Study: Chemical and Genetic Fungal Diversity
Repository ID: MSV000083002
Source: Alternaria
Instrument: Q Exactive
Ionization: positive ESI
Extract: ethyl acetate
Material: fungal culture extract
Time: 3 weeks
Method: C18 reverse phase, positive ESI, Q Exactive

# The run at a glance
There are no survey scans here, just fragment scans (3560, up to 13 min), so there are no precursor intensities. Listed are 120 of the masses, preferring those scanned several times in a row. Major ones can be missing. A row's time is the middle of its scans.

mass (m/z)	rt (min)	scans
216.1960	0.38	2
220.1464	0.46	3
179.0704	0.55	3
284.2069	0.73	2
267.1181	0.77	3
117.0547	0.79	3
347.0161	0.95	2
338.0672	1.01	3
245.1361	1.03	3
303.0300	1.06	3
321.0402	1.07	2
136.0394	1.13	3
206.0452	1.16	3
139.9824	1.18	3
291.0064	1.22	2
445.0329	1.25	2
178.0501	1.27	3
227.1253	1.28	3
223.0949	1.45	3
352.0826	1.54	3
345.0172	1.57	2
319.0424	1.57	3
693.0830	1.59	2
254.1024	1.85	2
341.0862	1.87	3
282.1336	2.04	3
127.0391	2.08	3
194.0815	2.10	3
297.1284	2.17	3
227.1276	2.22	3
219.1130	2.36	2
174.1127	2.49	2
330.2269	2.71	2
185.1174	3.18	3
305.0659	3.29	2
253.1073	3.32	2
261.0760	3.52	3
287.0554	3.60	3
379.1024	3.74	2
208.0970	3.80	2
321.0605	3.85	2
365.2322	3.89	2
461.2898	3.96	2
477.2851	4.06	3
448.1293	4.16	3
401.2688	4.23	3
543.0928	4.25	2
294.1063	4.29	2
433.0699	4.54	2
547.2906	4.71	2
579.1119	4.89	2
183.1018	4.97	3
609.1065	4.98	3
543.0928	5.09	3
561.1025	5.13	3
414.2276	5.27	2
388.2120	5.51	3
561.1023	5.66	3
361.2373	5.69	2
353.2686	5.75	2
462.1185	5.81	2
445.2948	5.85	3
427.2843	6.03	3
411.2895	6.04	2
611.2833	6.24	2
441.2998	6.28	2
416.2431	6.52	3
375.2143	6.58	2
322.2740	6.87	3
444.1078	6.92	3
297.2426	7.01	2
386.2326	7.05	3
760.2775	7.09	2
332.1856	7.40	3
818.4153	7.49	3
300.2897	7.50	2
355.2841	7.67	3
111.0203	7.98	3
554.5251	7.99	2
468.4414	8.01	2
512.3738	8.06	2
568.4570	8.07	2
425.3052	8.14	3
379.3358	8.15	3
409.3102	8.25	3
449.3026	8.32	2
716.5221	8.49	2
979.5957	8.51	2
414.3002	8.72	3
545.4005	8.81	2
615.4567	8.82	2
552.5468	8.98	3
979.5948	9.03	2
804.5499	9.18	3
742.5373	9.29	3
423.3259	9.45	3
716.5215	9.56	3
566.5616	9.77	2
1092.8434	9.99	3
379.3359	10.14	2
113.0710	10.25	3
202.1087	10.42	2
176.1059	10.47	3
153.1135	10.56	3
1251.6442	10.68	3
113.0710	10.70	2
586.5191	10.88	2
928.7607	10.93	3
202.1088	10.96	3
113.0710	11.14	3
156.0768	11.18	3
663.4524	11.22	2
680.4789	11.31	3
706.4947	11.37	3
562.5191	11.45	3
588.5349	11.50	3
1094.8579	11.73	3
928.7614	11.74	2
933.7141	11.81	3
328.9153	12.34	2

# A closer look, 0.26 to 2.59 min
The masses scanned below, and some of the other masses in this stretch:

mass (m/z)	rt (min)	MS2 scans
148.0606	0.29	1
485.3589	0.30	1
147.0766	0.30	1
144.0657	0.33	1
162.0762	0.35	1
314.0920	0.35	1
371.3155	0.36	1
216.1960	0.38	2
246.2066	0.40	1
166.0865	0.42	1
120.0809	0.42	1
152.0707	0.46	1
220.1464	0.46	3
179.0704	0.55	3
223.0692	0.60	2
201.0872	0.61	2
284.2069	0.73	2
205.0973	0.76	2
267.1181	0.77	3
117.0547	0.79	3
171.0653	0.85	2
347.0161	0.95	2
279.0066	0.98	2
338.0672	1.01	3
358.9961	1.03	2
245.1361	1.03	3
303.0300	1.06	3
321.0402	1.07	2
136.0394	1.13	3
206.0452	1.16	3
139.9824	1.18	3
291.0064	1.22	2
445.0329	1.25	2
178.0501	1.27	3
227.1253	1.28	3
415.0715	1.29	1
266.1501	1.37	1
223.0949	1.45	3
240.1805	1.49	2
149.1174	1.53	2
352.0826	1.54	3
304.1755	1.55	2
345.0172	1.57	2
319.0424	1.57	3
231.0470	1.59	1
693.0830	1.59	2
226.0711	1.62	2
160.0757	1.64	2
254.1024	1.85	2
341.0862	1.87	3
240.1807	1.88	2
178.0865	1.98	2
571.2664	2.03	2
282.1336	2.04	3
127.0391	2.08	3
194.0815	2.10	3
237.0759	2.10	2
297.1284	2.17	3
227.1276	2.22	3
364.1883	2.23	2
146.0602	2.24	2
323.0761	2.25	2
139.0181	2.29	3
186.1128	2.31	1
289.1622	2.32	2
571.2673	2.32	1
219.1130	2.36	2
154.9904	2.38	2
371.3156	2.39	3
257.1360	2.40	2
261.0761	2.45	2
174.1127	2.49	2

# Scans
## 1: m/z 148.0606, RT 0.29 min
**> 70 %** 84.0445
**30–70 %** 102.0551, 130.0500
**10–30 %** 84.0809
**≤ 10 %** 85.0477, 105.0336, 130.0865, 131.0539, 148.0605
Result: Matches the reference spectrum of glutamic acid. Formula C5H9NO4, ion [M+H]+, structure NC(CCC(=O)O)C(=O)O. Belongs to Organic acids and derivatives > Carboxylic acids and derivatives.
Peaks:
84.0445 = C4H6NO+ (loss of CH2O2 + H2O)
102.0551 = C4H8NO2+ (loss of CH2O2)
130.0500 = C5H8NO3+ (loss of H2O)
148.0605 = C5H10NO4+ precursor

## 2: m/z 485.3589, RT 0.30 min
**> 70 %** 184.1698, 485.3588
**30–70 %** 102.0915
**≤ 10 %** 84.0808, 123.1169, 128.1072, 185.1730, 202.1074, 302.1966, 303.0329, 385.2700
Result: C26H49N2O6+; most likely C26H48N2O6 as [M+H]+. No structure assigned.
Structure candidates for C26H48N2O6 [M+H]+, most likely first:
0.31 CC1(C)CC(OC(=O)CCC(=O)OC2CC(C)(C)N(CCO)C(C)(C)C2)CC(C)(C)N1CCO
0.05 CC1(C)CC(O)CC(C)(C)N1CCOC(=O)CCC(=O)OCCN1C(C)(C)CC(O)CC1(C)C (in silico)
0.04 CCON1C(C)(C)CC(OC(=O)CCC(=O)OC2CC(C)(C)N(OCC)C(C)(C)C2)CC1(C)C
0.03 CC(O)N1C(C)(C)CC(OC(=O)CCC(=O)OC2CC(C)(C)N(C(C)O)C(C)(C)C2)CC1(C)C
0.57 other
Peaks:
84.0808 = C5H10N+
102.0915 = C5H12NO+
123.1169 = C9H15+
128.1072 = C7H14NO+
184.1698 = C11H22NO+
202.1074 = C9H16NO4+
302.1966 = C15H28NO5+
385.2700 = C20H37N2O5+
485.3588 = C26H49N2O6+ precursor

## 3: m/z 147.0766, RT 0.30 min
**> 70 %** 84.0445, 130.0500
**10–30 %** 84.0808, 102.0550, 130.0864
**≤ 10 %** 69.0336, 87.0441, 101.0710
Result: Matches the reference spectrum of Glutamine. Formula C5H10N2O3, ion [M+H]+, structure N=C(O)CCC(N)C(=O)O. (Carboxylic acids and derivatives).
Peaks:
84.0445 = C4H6NO+ (loss of CH5NO2)
101.0710 = C4H9N2O+ (loss of CH2O2)
102.0550 = C4H8NO2+ (loss of CH3NO)
130.0500 = C5H8NO3+ (loss of NH3)

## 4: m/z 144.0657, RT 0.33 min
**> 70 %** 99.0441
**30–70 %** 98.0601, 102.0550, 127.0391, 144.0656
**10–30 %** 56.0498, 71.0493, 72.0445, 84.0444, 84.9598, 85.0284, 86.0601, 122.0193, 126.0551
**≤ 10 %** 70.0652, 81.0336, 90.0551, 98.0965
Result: The ion is C6H10NO3+. Possibly formed in the source.
Peaks:
56.0498 = C3H6N+ (loss of C3H4O3)
70.0652 = C4H8N+ (loss of C2H2O3)
71.0493 = C4H7O+ (loss of C2H3NO2)
72.0445 = C3H6NO+ (loss of C3H4O2)
81.0336 = C5H5O+ (loss of CH5NO2)
84.0444 = C4H6NO+ (loss of C2H4O2)
85.0284 = C4H5O2+ (loss of C2H5NO)
86.0601 = C4H8NO+ (loss of C2H2O2)
90.0551 = C3H8NO2+ (loss of C3H2O)
98.0601 = C5H8NO+ (loss of CH2O2)
99.0441 = C5H7O2+ (loss of CH3NO)
102.0550 = C4H8NO2+ (loss of C2H2O)
126.0551 = C6H8NO2+ (loss of H2O)
127.0391 = C6H7O3+ (loss of NH3)
144.0656 = C6H10NO3+ precursor

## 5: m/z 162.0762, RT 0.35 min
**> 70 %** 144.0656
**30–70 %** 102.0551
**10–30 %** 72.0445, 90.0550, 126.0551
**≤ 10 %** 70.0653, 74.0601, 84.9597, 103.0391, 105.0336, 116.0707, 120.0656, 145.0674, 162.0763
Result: C6H12NO4+; most likely C6H11NO4 as [M+H]+. No structure assigned.
Peaks:
70.0653 = C4H8N+ (loss of C2H4O4)
72.0445 = C3H6NO+ (loss of C3H6O3)
74.0601 = C3H8NO+ (loss of C3H4O3)
90.0550 = C3H8NO2+ (loss of C3H4O2)
102.0551 = C4H8NO2+ (loss of C2H4O2)
103.0391 = C4H7O3+ (loss of C2H5NO)
116.0707 = C5H10NO2+ (loss of CH2O2)
120.0656 = C4H10NO3+ (loss of C2H2O)
126.0551 = C6H8NO2+ (loss of 2 H2O)
144.0656 = C6H10NO3+ (loss of H2O)
162.0763 = C6H12NO4+ precursor

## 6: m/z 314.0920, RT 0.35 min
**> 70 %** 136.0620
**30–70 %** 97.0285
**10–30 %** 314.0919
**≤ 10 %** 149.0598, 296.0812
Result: 5'-Deoxy-5'-(methylsulfinyl)adenosine, C11H15N5O4S, [M+H]+, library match (level 2). SMILES CS(=O)CC1OC(n2cnc3c(N)ncnc32)C(O)C1O. Belongs to Nucleosides, nucleotides, and analogues / 5'-deoxyribonucleosides.
Peaks:
97.0285 = C5H5O2+
136.0620 = C5H6N5+ protonated adenine
314.0919 = C11H16N5O4S+ precursor

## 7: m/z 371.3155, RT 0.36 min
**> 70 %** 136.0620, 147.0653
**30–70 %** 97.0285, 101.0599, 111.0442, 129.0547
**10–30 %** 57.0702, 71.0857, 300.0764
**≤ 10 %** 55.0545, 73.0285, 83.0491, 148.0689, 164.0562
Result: C22H43O4+; most likely C22H42O4 as [M+H]+. No structure assigned. Class: Fatty Acyls.
Structure candidates for C22H42O4 [M+H]+, most likely first:
0.33 Di(2-ethylhexyl) adipate, CCCCC(CC)COC(=O)CCCCC(=O)OCC(CC)CCCC
0.08 Dioctyl adipate, CCCCCCCCOC(=O)CCCCC(=O)OCCCCCCCC
0.04 dioctan-2-yl hexanedioate, CCCCCCC(C)OC(=O)CCCCC(=O)OC(C)CCCCCC
0.55 other
Peaks:
55.0545 = C4H7+
57.0702 = C4H9+
71.0857 = C5H11+
73.0285 = C3H5O2+
83.0491 = C5H7O+
97.0285 = C5H5O2+
101.0599 = C5H9O2+
111.0442 = C6H7O2+
129.0547 = C6H9O3+
147.0653 = C6H11O4+

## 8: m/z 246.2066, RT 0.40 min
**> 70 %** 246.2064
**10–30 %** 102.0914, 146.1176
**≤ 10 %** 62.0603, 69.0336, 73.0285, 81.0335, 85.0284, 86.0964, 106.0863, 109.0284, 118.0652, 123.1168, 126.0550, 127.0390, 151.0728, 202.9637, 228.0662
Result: The ion is C13H28NO3+.
Peaks:
62.0603 = C2H8NO+
69.0336 = C4H5O+
73.0285 = C3H5O2+
81.0335 = C5H5O+
85.0284 = C4H5O2+
86.0964 = C5H12N+
102.0914 = C5H12NO+
106.0863 = C4H12NO2+
123.1168 = C9H15+
146.1176 = C7H16NO2+
246.2064 = C13H28NO3+ precursor

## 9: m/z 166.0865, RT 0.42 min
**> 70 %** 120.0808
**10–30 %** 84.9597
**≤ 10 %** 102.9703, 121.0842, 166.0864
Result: The ion is C9H12NO2+.
Peaks:
120.0808 = C8H10N+ (loss of CH2O2)
166.0864 = C9H12NO2+ precursor

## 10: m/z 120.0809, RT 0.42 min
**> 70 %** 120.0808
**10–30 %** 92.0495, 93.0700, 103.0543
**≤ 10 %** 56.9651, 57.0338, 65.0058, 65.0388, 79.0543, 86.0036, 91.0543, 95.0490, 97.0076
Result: The ion is C8H10N+.
Peaks:
65.0388 = C5H5+ (loss of C3H5N)
79.0543 = C6H7+ (loss of C2H3N)
91.0543 = C7H7+ (loss of CH3N)
92.0495 = C6H6N+ (loss of C2H4)
93.0700 = C7H9+ (loss of HCN)
103.0543 = C8H7+ (loss of NH3)
120.0808 = C8H10N+ precursor

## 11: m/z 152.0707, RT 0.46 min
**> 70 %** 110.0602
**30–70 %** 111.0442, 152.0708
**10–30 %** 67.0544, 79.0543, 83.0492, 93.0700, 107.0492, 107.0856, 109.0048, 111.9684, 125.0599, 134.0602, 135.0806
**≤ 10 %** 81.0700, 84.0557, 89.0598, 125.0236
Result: The ion is C8H10NO2+.
Peaks:
67.0544 = C5H7+ (loss of C3H3NO2)
79.0543 = C6H7+ (loss of C2H3NO2)
81.0700 = C6H9+ (loss of C2HNO2)
83.0492 = C5H7O+ (loss of C3H3NO)
93.0700 = C7H9+ (loss of CHNO2)
107.0492 = C7H7O+ (loss of CH3NO)
110.0602 = C6H8NO+ (loss of C2H2O)
111.0442 = C6H7O2+ (loss of C2H3N)
125.0599 = C7H9O2+ (loss of HCN)
134.0602 = C8H8NO+ (loss of H2O)
152.0708 = C8H10NO2+ precursor

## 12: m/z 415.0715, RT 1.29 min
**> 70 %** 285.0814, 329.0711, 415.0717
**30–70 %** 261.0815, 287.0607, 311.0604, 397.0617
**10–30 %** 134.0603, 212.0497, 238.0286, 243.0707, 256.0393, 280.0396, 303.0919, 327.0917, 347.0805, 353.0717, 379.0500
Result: Formula C16H8F2N8O4 ([M+H]+), rings plus double bonds: 16. No structure assigned.
Peaks:
238.0286 = C7H2F2N7O+
256.0393 = C7H4F2N7O2+
280.0396 = C9H4F2N7O2+
285.0814 = C14H9F2N5+•
287.0607 = C11H5F2N8+
311.0604 = C13H5F2N8+
327.0917 = C14H9F2N8+ (loss of C2O4)
329.0711 = C13H7F2N8O+ (loss of C3H2O3)
353.0717 = C15H7F2N8O+ (loss of CH2O3)
397.0617 = C16H7F2N8O3+ (loss of H2O)
415.0717 = C16H9F2N8O4+ precursor

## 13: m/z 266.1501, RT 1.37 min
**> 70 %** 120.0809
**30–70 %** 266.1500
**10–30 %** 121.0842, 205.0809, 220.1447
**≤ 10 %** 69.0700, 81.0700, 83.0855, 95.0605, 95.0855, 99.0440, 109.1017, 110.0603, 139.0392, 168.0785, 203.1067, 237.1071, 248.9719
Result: Level 4: C13H19N3O3 | [M+H]+.
Peaks:
69.0700 = C5H9+
81.0700 = C6H9+
83.0855 = C6H11+
95.0605 = C5H7N2+
95.0855 = C7H11+
99.0440 = C5H7O2+
109.1017 = C8H13+
110.0603 = C6H8NO+
120.0809 = C8H10N+
139.0392 = C7H7O3+
220.1447 = C12H18N3O+ (loss of CH2O2)
266.1500 = C13H20N3O3+ precursor

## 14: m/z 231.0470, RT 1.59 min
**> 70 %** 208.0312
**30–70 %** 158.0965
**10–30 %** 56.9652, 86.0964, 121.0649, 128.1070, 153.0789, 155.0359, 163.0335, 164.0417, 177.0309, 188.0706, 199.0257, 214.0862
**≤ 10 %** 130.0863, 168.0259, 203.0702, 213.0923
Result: No formula scored well. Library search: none.

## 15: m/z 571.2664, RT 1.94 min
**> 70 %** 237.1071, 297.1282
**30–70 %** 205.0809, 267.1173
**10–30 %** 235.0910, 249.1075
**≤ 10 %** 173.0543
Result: The ion is C18H36N12NaO8+.
Peaks:
205.0809 = C6H10N6NaO+
237.1071 = C7H14N6NaO2+
267.1173 = C8H16N6NaO3+
297.1282 = C9H18N6NaO4+

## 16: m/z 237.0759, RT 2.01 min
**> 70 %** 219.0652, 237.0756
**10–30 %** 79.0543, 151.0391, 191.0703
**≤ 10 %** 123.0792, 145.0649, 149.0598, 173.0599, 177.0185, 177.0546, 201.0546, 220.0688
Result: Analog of Citrinin (CC1=c2c(C)c(O)c(C(=O)O)c(O)c2=COC1C); mass difference -14.0157, -CH2. That gives C12H12O5 ([M+H]+). The scaffold is a hypothesis.
Peaks:
145.0649 = C10H9O+ (loss of C2H4O4)
149.0598 = C9H9O2+ (loss of C3H4O3)
173.0599 = C11H9O2+ (loss of CH2O2 + H2O)
177.0185 = C9H5O4+ (loss of C3H8O)
177.0546 = C10H9O3+ (loss of C2H4O2)
191.0703 = C11H11O3+ (loss of CH2O2)
201.0546 = C12H9O3+ (loss of 2 H2O)
219.0652 = C12H11O4+ (loss of H2O)
237.0756 = C12H13O5+ precursor

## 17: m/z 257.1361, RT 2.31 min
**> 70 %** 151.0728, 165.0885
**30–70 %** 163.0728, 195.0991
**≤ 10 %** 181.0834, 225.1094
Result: Tentative composition C9H17N6O3+.
Structure candidates for C9H16N6O3 [M+H]+, most likely first:
0.11 COCNc1nc(NCC=O)nc(NCOC)n1
0.05 N-[4,6-bis(methoxymethylamino)-1,3,5-triazin-2-yl]acetamide, COCNc1nc(NCOC)nc(NC(C)=O)n1
0.84 other
Peaks:
163.0728 = C6H7N6+
165.0885 = C6H9N6+ (loss of C3H8O3)
181.0834 = C6H9N6O+ (loss of C3H8O2)
195.0991 = C7H11N6O+ (loss of C2H6O2)
225.1094 = C8H13N6O2+ (loss of CH4O)

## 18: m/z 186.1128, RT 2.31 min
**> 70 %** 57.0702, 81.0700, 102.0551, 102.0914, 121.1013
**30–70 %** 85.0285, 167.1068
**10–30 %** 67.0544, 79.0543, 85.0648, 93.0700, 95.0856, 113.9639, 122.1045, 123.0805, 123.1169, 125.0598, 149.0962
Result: C9H16NO3+; most likely C9H15NO3 as [M+H]+. No structure assigned.
Structure candidates for C9H15NO3 [M+H]+, most likely first:
0.07 CC(=O)CC(=O)NC(=O)CC(C)C (in silico)
0.06 2-methyl-N-(3-oxobutanoyl)butanamide, CCC(C)C(=O)NC(=O)CC(C)=O
0.04 N-(3-oxobutanoyl)pentanamide, CCCCC(=O)NC(=O)CC(C)=O
0.83 other
Peaks:
57.0702 = C4H9+
67.0544 = C5H7+
79.0543 = C6H7+
81.0700 = C6H9+
85.0285 = C4H5O2+
85.0648 = C5H9O+
93.0700 = C7H9+ (loss of C2H7NO3)
95.0856 = C7H11+ (loss of C2H5NO3)
102.0551 = C4H8NO2+ (loss of C5H8O)
102.0914 = C5H12NO+ (loss of C4H4O2)
123.0805 = C8H11O+ (loss of CH5NO2)
125.0598 = C7H9O2+ (loss of C2H7NO)

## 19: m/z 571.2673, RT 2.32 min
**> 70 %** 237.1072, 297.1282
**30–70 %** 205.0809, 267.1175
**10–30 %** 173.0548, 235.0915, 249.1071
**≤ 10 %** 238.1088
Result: The ion is C18H36N12NaO8+.
Peaks:
205.0809 = C6H10N6NaO+
235.0915 = C7H12N6NaO2+
249.1071 = C8H14N6NaO2+
267.1175 = C8H16N6NaO3+
297.1282 = C9H18N6NaO4+

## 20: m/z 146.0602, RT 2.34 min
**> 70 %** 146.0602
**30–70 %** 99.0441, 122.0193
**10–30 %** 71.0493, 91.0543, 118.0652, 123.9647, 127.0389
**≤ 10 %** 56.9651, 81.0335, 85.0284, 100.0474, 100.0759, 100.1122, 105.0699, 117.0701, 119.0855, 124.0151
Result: Tentative composition C9H8NO+.

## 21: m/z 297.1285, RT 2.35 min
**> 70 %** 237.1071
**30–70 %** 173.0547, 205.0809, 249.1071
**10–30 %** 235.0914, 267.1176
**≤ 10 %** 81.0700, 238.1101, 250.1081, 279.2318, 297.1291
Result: Tentative composition C9H18N6NaO4+.
Structure candidates for C9H18N6O4 [M+Na]+, most likely first:
0.08 COCNc1nc(NCOC)nc(N(CO)CO)n1
0.07 COCN(COC)c1nc(N)nc(N(CO)CO)n1
0.07 COCN(CO)c1nc(N)nc(N(CO)COC)n1 (in silico)
0.78 other
Peaks:
205.0809 = C6H10N6NaO+ (loss of C3H8O3)
235.0914 = C7H12N6NaO2+ (loss of C2H6O2)
237.1071 = C7H14N6NaO2+ (loss of C2H4O2)
249.1071 = C8H14N6NaO2+ (loss of CH4O2)
267.1176 = C8H16N6NaO3+ (loss of CH2O)
297.1291 = C9H18N6NaO4+ precursor

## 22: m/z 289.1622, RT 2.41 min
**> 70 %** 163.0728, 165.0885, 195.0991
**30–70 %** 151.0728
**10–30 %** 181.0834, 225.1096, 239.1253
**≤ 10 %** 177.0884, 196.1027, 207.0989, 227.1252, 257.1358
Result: [M+H]+ of C10H20N6O4; a weak lead is COCNc1nc(NCOC)nc(N(CO)COC)n1 or something close to it. Class: Organooxygen compounds.
Structure candidates for C10H20N6O4 [M+H]+, most likely first:
0.33 COCNc1nc(NCOC)nc(N(CO)COC)n1
0.23 COCN(CO)c1nc(N)nc(N(COC)COC)n1
0.44 other
Peaks:
177.0884 = C7H9N6+
195.0991 = C7H11N6O+
207.0989 = C8H11N6O+
225.1096 = C8H13N6O2+
227.1252 = C8H15N6O2+ (loss of C2H6O2)
239.1253 = C9H15N6O2+
257.1358 = C9H17N6O3+ (loss of CH4O)

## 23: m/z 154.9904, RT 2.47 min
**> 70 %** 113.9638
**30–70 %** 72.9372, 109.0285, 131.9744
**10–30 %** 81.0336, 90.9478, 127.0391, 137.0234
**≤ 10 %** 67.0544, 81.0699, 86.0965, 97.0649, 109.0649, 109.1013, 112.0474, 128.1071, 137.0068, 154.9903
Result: Likely iron adduct ion: FeC4H7N2O+.

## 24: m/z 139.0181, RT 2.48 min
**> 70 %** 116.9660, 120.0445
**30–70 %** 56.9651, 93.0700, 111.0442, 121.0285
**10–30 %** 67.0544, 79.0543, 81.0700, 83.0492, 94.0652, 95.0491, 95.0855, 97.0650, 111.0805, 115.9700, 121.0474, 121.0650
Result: No formula scored well. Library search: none.

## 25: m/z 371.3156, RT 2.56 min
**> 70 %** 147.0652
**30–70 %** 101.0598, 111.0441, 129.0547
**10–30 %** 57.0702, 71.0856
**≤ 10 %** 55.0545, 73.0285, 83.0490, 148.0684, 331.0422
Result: Neutral formula C22H42O4 ([M+H]+); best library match Di(2-ethylhexyl) adipate, SMILES CCCCC(CC)COC(=O)CCCCC(=O)OCC(CC)CCCC. (Lipids and lipid-like molecules > Fatty Acyls).
Peaks:
55.0545 = C4H7+
57.0702 = C4H9+ (piece *CCCC)
71.0856 = C5H11+
101.0598 = C5H9O2+
111.0441 = C6H7O2+
129.0547 = C6H9O3+
147.0652 = C6H11O4+

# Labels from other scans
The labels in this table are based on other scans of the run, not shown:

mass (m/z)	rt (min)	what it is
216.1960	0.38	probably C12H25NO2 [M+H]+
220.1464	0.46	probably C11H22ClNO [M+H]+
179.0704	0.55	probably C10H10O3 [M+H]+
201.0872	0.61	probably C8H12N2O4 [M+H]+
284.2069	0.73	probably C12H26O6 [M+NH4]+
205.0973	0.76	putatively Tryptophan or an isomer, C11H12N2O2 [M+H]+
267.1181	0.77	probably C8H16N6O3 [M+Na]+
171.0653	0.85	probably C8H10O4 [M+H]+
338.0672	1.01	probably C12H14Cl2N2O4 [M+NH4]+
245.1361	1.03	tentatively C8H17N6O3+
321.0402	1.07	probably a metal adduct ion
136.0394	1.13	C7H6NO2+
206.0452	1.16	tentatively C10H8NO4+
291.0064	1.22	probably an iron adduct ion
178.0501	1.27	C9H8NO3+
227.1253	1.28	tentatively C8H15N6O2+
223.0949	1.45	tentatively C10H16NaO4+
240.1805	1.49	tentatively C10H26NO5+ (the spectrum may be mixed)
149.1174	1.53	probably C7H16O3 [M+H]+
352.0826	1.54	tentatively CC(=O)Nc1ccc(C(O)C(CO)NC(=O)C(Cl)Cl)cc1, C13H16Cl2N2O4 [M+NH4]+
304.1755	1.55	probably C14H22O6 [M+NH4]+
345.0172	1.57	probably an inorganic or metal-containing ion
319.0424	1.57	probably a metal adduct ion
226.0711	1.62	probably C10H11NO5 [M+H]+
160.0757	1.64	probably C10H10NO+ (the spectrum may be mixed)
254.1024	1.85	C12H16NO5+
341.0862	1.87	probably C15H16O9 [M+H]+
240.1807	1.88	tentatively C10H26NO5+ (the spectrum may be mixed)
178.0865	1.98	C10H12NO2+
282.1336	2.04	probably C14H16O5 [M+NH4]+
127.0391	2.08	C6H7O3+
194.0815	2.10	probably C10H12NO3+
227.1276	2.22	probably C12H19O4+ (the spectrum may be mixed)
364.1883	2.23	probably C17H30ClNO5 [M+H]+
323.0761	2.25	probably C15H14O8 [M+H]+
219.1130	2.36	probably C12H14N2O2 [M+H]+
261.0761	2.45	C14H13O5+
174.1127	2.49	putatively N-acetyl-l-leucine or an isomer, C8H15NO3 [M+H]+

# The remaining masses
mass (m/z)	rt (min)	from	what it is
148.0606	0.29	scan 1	putatively glutamic acid, C5H9NO4 [M+H]+
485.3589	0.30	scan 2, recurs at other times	probably C26H48N2O6 [M+H]+ (perhaps background, or a peak's tail)
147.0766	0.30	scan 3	putatively Glutamine, C5H10N2O3 [M+H]+
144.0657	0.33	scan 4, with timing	probably [M+H-H2O]+ of the molecule that gives 162.0762 (C6H11NO4)
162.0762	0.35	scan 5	probably C6H11NO4 [M+H]+
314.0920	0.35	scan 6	putatively 5'-Deoxy-5'-(methylsulfinyl)adenosine, C11H15N5O4S [M+H]+
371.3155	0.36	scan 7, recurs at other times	probably C22H42O4 [M+H]+ (perhaps background, or a peak's tail)
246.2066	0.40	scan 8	C13H28NO3+
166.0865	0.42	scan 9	C9H12NO2+
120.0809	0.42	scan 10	C8H10N+
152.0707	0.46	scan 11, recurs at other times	C8H10NO2+ (perhaps background, or a peak's tail)
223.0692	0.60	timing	probably [M+Na]+ of the molecule that gives 201.0872 (C8H12N2O4)
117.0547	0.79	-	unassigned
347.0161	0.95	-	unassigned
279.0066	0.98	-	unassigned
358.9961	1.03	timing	probably [M+K]+ of the molecule that gives 338.0672 (C12H14Cl2N2O4)
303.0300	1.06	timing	probably [M+H-H2O]+ of the molecule that gives 338.0672 (C12H14Cl2N2O4)
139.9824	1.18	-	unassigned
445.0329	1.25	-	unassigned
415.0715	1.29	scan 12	probably C16H8F2N8O4 [M+H]+
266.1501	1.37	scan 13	probably C13H19N3O3 [M+H]+
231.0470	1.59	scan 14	unassigned
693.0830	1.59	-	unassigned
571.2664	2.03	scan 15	C18H36N12NaO8+
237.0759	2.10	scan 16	probably C12H12O5 [M+H]+
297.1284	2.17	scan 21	tentatively C9H18N6NaO4+
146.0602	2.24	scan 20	tentatively C9H8NO+
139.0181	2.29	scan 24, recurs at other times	unassigned (perhaps background, or a peak's tail)
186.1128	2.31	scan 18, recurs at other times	probably C9H15NO3 [M+H]+ (perhaps background, or a peak's tail)
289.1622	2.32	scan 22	tentatively COCNc1nc(NCOC)nc(N(CO)COC)n1 or an isomer, C10H20N6O4 [M+H]+, usually a lab contaminant
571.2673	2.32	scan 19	C18H36N12NaO8+
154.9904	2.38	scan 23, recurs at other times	probably an iron adduct ion (perhaps background, or a peak's tail)
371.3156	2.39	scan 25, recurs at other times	putatively Di(2-ethylhexyl) adipate, C22H42O4 [M+H]+, usually a lab contaminant (perhaps background, or a peak's tail)
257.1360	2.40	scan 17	tentatively C9H17N6O3+

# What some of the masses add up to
- At 0.35 min, 2 masses probably come from one molecule, C6H11NO4: 162.0762 [M+H]+ and 144.0657 [M+H-H2O]+.
- At 0.61 min, 2 masses probably come from one molecule, C8H12N2O4: 201.0872 [M+H]+ and 223.0692 [M+Na]+.
- At 1.01 min, 3 masses probably come from one molecule, C12H14Cl2N2O4: 338.0672 [M+NH4]+, 358.9961 [M+K]+ and 303.0300 [M+H-H2O]+.